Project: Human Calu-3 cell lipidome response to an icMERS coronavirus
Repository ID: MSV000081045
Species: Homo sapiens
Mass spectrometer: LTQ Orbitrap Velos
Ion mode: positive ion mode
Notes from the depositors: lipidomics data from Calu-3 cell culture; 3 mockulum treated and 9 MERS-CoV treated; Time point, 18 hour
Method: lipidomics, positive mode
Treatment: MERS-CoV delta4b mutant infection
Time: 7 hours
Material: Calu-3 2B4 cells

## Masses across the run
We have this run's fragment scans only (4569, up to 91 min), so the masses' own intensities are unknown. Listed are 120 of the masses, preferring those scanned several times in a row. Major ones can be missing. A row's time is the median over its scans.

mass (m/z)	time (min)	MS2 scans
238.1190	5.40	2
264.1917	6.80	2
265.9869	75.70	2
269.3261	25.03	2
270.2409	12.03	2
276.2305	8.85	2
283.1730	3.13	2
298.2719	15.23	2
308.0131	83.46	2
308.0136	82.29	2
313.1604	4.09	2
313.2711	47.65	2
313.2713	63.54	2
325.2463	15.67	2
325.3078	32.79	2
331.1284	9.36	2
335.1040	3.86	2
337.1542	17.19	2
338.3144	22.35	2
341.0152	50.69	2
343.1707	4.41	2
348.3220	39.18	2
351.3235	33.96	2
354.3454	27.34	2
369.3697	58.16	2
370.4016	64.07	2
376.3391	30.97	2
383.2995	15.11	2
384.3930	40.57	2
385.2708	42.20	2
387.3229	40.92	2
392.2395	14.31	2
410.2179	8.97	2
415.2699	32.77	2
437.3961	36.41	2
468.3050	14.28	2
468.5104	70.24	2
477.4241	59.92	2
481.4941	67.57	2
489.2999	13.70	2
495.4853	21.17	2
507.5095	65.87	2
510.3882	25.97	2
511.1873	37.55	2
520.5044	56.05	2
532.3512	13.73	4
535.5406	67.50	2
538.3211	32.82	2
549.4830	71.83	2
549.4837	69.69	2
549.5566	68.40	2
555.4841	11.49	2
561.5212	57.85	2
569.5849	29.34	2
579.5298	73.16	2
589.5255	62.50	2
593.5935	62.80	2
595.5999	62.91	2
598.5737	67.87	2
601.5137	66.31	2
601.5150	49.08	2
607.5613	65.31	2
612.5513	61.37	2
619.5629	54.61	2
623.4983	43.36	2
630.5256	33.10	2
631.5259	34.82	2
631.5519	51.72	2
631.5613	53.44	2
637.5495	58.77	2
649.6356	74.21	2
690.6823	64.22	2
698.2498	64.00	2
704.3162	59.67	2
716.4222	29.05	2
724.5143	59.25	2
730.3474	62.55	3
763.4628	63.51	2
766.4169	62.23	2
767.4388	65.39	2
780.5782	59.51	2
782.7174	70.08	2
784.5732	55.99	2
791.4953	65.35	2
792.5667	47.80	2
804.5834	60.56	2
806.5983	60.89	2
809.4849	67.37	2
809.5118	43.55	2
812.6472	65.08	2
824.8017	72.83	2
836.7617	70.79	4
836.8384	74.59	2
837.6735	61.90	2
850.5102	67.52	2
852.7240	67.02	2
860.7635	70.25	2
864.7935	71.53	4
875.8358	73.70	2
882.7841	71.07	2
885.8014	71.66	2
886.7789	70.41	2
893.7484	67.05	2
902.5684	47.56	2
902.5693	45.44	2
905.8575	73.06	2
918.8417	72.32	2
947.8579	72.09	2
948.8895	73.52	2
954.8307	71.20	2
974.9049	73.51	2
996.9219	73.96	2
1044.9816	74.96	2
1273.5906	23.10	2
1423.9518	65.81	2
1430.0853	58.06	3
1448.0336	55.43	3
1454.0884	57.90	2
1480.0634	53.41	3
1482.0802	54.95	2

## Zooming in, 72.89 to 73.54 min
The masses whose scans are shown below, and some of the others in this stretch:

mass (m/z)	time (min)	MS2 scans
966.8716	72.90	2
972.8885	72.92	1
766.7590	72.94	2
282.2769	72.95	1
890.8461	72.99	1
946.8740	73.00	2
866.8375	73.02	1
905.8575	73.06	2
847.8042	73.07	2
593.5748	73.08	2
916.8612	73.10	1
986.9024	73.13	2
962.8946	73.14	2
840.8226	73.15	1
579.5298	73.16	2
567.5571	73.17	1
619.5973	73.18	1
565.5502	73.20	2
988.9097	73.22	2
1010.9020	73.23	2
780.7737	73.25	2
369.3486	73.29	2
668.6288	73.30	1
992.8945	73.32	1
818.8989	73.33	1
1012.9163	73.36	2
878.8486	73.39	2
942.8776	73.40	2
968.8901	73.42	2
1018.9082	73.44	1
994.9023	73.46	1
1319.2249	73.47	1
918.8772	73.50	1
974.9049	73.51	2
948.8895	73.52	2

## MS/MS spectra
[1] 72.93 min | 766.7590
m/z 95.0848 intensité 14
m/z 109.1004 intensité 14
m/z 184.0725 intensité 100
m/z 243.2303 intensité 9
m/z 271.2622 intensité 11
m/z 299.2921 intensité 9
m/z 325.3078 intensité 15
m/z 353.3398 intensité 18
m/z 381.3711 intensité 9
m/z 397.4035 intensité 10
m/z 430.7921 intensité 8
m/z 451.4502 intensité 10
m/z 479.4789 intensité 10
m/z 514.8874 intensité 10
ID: Small ions: 109.1004 C8H13+, 95.0848 C7H11+.

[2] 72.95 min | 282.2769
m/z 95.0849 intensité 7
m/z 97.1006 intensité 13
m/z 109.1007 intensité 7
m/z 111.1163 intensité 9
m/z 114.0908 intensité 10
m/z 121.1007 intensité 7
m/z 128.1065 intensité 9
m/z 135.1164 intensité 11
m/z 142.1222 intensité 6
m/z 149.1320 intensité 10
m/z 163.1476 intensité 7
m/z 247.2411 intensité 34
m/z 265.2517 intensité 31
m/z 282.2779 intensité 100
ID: Tentatively the lipid FA 18:1 amide (C18H35NO, [M+H]+). Confidence 0.61.
Peak assignments:
282.2779 = C18H36NO+ (precursor)
265.2517 = C18H33O+
247.2411 = C18H31+
149.1320 = C11H17+
142.1222 = C8H16NO+
135.1164 = C10H15+
128.1065 = C7H14NO+
121.1007 = C9H13+
114.0908 = C6H12NO+
111.1163 = C8H15+
109.1007 = C8H13+
97.1006 = C7H13+
95.0849 = C7H11+

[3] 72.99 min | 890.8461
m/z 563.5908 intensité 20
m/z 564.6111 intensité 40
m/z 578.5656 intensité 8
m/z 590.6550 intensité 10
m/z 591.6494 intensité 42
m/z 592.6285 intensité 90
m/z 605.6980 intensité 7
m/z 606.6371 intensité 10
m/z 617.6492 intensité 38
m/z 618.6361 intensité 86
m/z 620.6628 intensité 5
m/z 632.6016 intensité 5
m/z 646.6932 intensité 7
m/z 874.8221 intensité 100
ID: Best ion formula, uncertain: C57H112NO5+.

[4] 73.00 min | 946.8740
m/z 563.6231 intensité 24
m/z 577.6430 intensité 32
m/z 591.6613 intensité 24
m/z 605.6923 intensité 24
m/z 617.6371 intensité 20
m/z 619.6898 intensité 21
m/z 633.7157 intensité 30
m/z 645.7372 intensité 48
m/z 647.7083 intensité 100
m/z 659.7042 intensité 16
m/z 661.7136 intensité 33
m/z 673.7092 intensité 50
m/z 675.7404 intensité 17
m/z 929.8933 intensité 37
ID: The ion is C60H116NO6+. A better scan would help confirm this.

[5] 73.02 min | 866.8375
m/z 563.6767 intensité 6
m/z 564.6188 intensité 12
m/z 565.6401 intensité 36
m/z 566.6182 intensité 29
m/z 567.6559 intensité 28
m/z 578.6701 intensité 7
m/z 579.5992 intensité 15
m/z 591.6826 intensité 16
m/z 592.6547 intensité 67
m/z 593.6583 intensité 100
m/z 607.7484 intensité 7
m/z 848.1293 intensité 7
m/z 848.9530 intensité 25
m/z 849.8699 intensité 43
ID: Best ion formula, uncertain: C55H110NO5+. The selected precursor is its M+2 isotope peak.

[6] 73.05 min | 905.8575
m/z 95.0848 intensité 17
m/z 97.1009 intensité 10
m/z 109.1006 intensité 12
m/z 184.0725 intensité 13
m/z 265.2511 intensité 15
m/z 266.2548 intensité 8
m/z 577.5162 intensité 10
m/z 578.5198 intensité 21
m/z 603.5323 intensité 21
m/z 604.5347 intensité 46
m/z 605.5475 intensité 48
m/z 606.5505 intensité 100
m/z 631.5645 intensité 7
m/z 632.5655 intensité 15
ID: Best ion formula, uncertain: C57H113N2O5+. A better scan would help confirm this.

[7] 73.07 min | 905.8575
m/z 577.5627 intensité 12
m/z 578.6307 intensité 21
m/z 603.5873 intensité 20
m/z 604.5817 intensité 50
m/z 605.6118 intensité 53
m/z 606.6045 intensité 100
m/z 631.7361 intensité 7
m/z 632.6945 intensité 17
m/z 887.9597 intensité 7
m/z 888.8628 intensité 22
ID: Best ion formula, uncertain: C57H113N2O5+. A better scan would help confirm this.

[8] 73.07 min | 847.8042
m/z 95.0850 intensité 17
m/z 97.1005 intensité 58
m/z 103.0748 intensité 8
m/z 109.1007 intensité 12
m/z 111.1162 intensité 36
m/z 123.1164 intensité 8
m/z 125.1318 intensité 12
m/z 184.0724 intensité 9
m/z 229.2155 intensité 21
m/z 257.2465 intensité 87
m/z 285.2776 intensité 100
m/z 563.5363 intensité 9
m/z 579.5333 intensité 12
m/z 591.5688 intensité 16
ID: Best ion formula, uncertain: C55H107O5+.
Peak assignments:
591.5688 = C39H75O3+
579.5333 = C37H71O4+
563.5363 = C37H71O3+
285.2776 = C18H37O2+
257.2465 = C16H33O2+
229.2155 = C14H29O2+
125.1318 = C9H17+
123.1164 = C9H15+
111.1162 = C8H15+
109.1007 = C8H13+
103.0748 = C5H11O2+
97.1005 = C7H13+
95.0850 = C7H11+

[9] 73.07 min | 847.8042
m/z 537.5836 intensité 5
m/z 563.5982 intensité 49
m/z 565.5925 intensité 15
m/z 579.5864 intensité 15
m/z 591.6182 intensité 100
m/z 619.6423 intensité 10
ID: Best ion formula, uncertain: C55H107O5+. A better scan would help confirm this. Much of the strong signal is not assigned to this ion.

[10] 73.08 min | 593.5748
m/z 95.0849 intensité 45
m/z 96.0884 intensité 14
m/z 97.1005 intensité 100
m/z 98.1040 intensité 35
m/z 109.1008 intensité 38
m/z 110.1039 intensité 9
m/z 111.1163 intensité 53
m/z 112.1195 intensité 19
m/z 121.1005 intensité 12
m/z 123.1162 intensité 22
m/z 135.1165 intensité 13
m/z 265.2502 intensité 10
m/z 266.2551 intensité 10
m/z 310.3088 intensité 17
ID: Small ions: 135.1165 C10H15+, 123.1162 C9H15+, 121.1005 C9H13+, 111.1163 C8H15+, 109.1008 C8H13+, 97.1005 C7H13+, 95.0849 C7H11+.

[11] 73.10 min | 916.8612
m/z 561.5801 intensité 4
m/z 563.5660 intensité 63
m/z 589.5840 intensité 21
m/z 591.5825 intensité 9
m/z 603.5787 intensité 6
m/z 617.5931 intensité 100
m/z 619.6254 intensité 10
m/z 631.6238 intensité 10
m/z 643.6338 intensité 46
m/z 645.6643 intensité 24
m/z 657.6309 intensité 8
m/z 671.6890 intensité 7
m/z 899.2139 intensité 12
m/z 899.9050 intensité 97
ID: Best ion formula, uncertain: C59H114NO5+.

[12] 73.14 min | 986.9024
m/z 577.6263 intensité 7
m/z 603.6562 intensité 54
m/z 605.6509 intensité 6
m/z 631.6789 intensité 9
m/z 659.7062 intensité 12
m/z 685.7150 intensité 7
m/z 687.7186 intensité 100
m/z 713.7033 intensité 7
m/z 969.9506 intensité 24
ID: The ion is C63H120NO6+. A better scan would help confirm this.

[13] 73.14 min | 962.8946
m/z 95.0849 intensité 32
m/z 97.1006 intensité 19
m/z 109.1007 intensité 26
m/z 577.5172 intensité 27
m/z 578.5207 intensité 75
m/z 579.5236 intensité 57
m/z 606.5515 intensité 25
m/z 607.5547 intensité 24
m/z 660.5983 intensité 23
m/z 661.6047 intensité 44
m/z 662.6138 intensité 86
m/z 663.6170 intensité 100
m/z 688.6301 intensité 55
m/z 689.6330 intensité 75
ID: Best ion formula, uncertain: C61H118NO6+. The selected precursor is its M+2 isotope peak.

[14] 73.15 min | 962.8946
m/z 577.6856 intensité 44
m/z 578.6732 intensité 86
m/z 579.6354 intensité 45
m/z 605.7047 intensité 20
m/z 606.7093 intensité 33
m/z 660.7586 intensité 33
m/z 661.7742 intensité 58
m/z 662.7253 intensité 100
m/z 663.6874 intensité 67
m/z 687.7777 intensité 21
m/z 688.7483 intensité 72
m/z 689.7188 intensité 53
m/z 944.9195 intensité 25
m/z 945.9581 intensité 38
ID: Best ion formula, uncertain: C61H118NO6+. The selected precursor is its M+2 isotope peak.

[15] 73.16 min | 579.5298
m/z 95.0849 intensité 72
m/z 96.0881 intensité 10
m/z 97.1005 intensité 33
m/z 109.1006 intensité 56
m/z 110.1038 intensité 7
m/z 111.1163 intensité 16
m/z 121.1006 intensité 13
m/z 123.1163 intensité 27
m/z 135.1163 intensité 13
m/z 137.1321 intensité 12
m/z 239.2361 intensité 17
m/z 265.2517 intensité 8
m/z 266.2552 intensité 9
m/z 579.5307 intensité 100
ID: Best ion formula, uncertain: C37H71O4+.
Peak assignments:
579.5307 = C37H71O4+ (precursor)
265.2517 = C18H33O+
239.2361 = C16H31O+
137.1321 = C10H17+
135.1163 = C10H15+
123.1163 = C9H15+
121.1006 = C9H13+
111.1163 = C8H15+
109.1006 = C8H13+
97.1005 = C7H13+
95.0849 = C7H11+

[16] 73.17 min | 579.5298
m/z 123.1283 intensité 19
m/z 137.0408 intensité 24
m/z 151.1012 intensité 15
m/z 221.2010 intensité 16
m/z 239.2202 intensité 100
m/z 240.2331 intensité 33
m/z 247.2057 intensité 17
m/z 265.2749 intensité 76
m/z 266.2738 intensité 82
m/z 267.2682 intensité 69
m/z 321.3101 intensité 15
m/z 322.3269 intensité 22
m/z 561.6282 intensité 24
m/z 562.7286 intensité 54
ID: The ion is C37H71O4+. A better scan would help confirm this.

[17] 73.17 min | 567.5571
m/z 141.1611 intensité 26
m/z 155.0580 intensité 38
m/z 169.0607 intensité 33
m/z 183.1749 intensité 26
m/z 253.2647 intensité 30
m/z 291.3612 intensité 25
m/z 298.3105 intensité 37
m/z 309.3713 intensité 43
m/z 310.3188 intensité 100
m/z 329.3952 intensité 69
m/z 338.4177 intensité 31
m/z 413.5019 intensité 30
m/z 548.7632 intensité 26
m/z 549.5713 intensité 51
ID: Best ion formula, uncertain: C39H71N2+. A better scan would help confirm this.

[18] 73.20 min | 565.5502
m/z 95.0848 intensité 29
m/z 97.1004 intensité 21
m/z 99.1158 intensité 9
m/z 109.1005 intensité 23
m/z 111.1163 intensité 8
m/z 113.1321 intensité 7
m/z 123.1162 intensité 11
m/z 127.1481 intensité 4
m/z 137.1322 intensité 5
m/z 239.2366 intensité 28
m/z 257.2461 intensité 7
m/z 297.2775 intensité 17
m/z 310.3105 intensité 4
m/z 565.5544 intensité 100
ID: Tentative formulas, best first: C37H73O3+ 0.75. The first would be C37H72O3 as [M+H]+. If C37H73O3+: peaks explained: 297.2775 C19H37O2+, 257.2461 C16H33O2+, 239.2366 C16H31O+, 137.1322 C10H17+, 127.1481 C9H19+, 123.1162 C9H15+, 113.1321 C8H17+, 111.1163 C8H15+, 109.1005 C8H13+, 99.1158 C7H15+, 97.1004 C7H13+, 95.0848 C7H11+.

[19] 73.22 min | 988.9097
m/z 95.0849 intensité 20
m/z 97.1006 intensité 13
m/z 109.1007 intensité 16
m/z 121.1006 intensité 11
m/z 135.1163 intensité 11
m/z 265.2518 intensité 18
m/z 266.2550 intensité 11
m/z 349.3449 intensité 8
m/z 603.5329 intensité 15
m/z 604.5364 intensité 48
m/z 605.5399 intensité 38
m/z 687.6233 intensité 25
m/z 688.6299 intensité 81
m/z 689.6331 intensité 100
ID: Best ion formula, uncertain: C63H120NO6+. The selected precursor is its M+2 isotope peak.

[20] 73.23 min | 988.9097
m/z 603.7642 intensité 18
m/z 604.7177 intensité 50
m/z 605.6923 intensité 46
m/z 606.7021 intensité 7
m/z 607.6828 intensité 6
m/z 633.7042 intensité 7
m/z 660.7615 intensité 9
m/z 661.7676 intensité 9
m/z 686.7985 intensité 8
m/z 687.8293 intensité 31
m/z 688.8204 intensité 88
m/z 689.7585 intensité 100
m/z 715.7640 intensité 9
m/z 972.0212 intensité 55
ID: Best ion formula, uncertain: C63H120NO6+. The selected precursor is its M+2 isotope peak.

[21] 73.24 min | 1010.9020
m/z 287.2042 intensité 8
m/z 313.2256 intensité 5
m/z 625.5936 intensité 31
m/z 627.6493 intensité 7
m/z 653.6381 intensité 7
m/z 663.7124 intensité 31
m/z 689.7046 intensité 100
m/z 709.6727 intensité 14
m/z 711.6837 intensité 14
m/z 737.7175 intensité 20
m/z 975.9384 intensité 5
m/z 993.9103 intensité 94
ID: Best ion formula, uncertain: C65H120NO6+.

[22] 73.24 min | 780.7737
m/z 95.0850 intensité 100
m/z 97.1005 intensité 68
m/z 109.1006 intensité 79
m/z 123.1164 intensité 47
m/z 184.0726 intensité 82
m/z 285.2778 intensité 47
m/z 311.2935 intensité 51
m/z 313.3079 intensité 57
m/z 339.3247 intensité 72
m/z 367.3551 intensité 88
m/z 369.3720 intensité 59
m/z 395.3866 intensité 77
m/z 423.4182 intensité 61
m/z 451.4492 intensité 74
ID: Small ions: 123.1164 C9H15+, 109.1006 C8H13+, 97.1005 C7H13+, 95.0850 C7H11+.

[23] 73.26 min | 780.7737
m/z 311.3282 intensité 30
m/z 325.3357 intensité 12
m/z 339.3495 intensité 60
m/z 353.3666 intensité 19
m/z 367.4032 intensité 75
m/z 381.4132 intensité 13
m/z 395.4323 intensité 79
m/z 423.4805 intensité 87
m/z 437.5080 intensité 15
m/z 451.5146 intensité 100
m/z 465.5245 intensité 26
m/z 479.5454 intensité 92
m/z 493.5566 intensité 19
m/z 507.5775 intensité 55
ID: Best ion formula, uncertain: C50H102NO4+. A better scan would help confirm this.

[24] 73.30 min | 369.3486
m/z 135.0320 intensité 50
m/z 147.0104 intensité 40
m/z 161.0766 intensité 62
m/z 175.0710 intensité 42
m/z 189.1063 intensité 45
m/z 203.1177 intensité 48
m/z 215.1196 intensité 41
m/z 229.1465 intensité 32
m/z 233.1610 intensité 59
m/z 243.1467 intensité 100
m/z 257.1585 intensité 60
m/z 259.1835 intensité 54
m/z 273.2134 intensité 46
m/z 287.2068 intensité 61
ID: The ion is C27H45+. A better scan would help confirm this. Much of the strong signal is not assigned to this ion.

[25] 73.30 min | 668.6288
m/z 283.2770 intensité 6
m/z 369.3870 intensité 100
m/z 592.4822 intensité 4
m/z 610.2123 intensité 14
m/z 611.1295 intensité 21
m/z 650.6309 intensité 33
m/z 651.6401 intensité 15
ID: The ion is C45H82NO2+. A better scan would help confirm this. Much of the strong signal is not assigned to this ion.

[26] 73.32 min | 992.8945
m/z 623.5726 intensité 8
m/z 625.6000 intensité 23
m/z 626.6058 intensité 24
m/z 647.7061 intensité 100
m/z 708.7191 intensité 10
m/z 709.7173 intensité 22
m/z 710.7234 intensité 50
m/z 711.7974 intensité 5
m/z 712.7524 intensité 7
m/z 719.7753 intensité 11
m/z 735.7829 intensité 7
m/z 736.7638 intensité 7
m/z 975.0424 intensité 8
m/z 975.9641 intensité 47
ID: Best ion formula, uncertain: C65H118NO5+. A better scan would help confirm this. Confidence 0.72.
Peak assignments:
709.7173 = C50H93O+
708.7191 = C46H94NO3+
647.7061 = C45H91O+
626.6058 = C39H80NO4+
623.5726 = C43H75O2+

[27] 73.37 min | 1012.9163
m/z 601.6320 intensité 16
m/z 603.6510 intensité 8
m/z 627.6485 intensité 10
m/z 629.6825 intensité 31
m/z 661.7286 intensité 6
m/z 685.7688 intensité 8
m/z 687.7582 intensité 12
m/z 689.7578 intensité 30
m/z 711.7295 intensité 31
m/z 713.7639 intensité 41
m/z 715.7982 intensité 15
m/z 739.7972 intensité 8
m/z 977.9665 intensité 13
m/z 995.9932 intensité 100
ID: Best ion formula, uncertain: C65H122NO6+. A better scan would help confirm this.

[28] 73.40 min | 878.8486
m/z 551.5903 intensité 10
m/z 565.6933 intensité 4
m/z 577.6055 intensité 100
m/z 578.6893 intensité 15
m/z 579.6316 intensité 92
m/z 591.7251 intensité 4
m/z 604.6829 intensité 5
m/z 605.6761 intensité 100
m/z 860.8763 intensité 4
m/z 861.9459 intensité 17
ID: Best ion formula, uncertain: C56H112NO5+. A better scan would help confirm this.

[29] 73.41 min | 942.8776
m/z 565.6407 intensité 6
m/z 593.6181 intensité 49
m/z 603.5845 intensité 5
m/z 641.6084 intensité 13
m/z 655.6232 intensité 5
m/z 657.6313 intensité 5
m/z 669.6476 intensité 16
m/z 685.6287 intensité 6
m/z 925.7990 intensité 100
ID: Best ion formula, uncertain: C61H116NO5+. Much of the strong signal is not assigned to this ion.

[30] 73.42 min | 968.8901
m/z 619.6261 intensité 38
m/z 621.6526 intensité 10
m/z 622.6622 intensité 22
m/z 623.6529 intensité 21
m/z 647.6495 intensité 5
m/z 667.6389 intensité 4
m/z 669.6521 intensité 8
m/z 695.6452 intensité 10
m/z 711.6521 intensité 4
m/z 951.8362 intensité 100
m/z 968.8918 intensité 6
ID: Best ion formula, uncertain: C63H118NO5+. A better scan would help confirm this.

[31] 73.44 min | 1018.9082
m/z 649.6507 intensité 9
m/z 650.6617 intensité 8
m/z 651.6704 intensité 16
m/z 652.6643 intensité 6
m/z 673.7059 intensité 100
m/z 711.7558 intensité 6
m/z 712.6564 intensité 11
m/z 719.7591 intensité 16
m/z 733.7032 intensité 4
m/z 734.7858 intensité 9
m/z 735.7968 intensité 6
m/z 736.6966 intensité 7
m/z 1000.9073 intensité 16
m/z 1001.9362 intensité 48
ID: Best ion formula, uncertain: C67H120NO5+. Confidence 0.66.
Peak assignments:
736.6966 = C50H90NO2+
733.7032 = C48H93O4+
719.7591 = C49H99O2+
712.6564 = C47H86NO3+

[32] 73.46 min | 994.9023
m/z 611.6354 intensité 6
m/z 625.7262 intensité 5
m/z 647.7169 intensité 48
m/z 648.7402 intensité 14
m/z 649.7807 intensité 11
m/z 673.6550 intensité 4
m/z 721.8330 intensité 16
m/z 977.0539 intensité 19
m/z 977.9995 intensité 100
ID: Best ion formula, uncertain: C65H118NO5+. The selected precursor is its M+2 isotope peak.

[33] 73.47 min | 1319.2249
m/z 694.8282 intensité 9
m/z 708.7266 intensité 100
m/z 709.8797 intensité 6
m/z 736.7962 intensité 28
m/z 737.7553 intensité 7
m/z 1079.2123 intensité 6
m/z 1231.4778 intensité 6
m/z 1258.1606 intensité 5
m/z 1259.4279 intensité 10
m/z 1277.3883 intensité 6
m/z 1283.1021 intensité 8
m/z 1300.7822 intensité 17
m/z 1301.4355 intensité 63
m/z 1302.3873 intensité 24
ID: Best ion formula, uncertain: C90H160NO4+. Another ion of the same compound would help confirm this.

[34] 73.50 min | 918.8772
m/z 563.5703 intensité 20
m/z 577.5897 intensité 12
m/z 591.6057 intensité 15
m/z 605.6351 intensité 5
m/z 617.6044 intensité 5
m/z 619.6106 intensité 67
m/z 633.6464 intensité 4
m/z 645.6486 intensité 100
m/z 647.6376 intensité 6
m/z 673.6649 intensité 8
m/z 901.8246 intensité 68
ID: Best ion formula, uncertain: C59H116NO5+. A better scan would help confirm this.

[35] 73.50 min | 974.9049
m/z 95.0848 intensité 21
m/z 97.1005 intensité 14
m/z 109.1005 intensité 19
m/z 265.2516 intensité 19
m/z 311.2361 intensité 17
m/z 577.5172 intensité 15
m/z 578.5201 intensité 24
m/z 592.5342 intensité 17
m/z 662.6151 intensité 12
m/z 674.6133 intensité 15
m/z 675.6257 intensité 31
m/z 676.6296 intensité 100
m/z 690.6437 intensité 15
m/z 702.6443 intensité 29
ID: [M+NH4]+ of TG 59:2, C62H116O6 (rule-based lipid annotation).
Peak assignments:
675.6257 = C44H83O4+
577.5172 = C37H69O4+
311.2361 = C22H31O+
265.2516 = C18H33O+
109.1005 = C8H13+
97.1005 = C7H13+
95.0848 = C7H11+

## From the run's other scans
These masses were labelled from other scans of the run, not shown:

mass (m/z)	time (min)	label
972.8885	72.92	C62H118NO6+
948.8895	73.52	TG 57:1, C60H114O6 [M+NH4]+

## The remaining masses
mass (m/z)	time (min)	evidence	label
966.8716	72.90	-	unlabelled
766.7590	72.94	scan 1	unlabelled
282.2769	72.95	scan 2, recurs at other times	tentatively FA 18:1 amide, C18H35NO [M+H]+, usually a lab contaminant (perhaps background, or a peak's tail)
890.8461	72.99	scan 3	tentatively C57H112NO5+
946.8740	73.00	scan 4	probably C60H116NO6+
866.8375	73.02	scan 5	perhaps an isotope peak of C55H110NO5+
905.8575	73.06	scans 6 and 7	tentatively C57H113N2O5+
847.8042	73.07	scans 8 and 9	tentatively C55H107O5+
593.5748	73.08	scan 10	unlabelled
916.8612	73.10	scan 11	tentatively C59H114NO5+
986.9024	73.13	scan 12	probably C63H120NO6+
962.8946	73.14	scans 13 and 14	perhaps an isotope peak of C61H118NO6+
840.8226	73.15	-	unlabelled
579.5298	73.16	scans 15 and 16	tentatively C37H71O4+
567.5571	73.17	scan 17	tentatively C39H71N2+
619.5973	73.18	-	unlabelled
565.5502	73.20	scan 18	unlabelled
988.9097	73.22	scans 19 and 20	perhaps an isotope peak of C63H120NO6+
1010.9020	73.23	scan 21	tentatively C65H120NO6+
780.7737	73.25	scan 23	tentatively C50H102NO4+
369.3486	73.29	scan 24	probably C27H45+ (the spectrum may be mixed)
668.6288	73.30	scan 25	probably C45H82NO2+ (the spectrum may be mixed)
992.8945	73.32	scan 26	tentatively C65H118NO5+
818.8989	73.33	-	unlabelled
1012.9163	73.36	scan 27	tentatively C65H122NO6+
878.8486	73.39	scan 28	tentatively C56H112NO5+
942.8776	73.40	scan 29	tentatively C61H116NO5+ (the spectrum may be mixed)
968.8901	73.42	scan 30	tentatively C63H118NO5+
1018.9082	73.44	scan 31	tentatively C67H120NO5+
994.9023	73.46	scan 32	perhaps an isotope peak of C65H118NO5+
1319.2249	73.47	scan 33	tentatively C90H160NO4+
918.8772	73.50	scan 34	tentatively C59H116NO5+
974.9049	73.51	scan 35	TG 59:2, C62H116O6 [M+NH4]+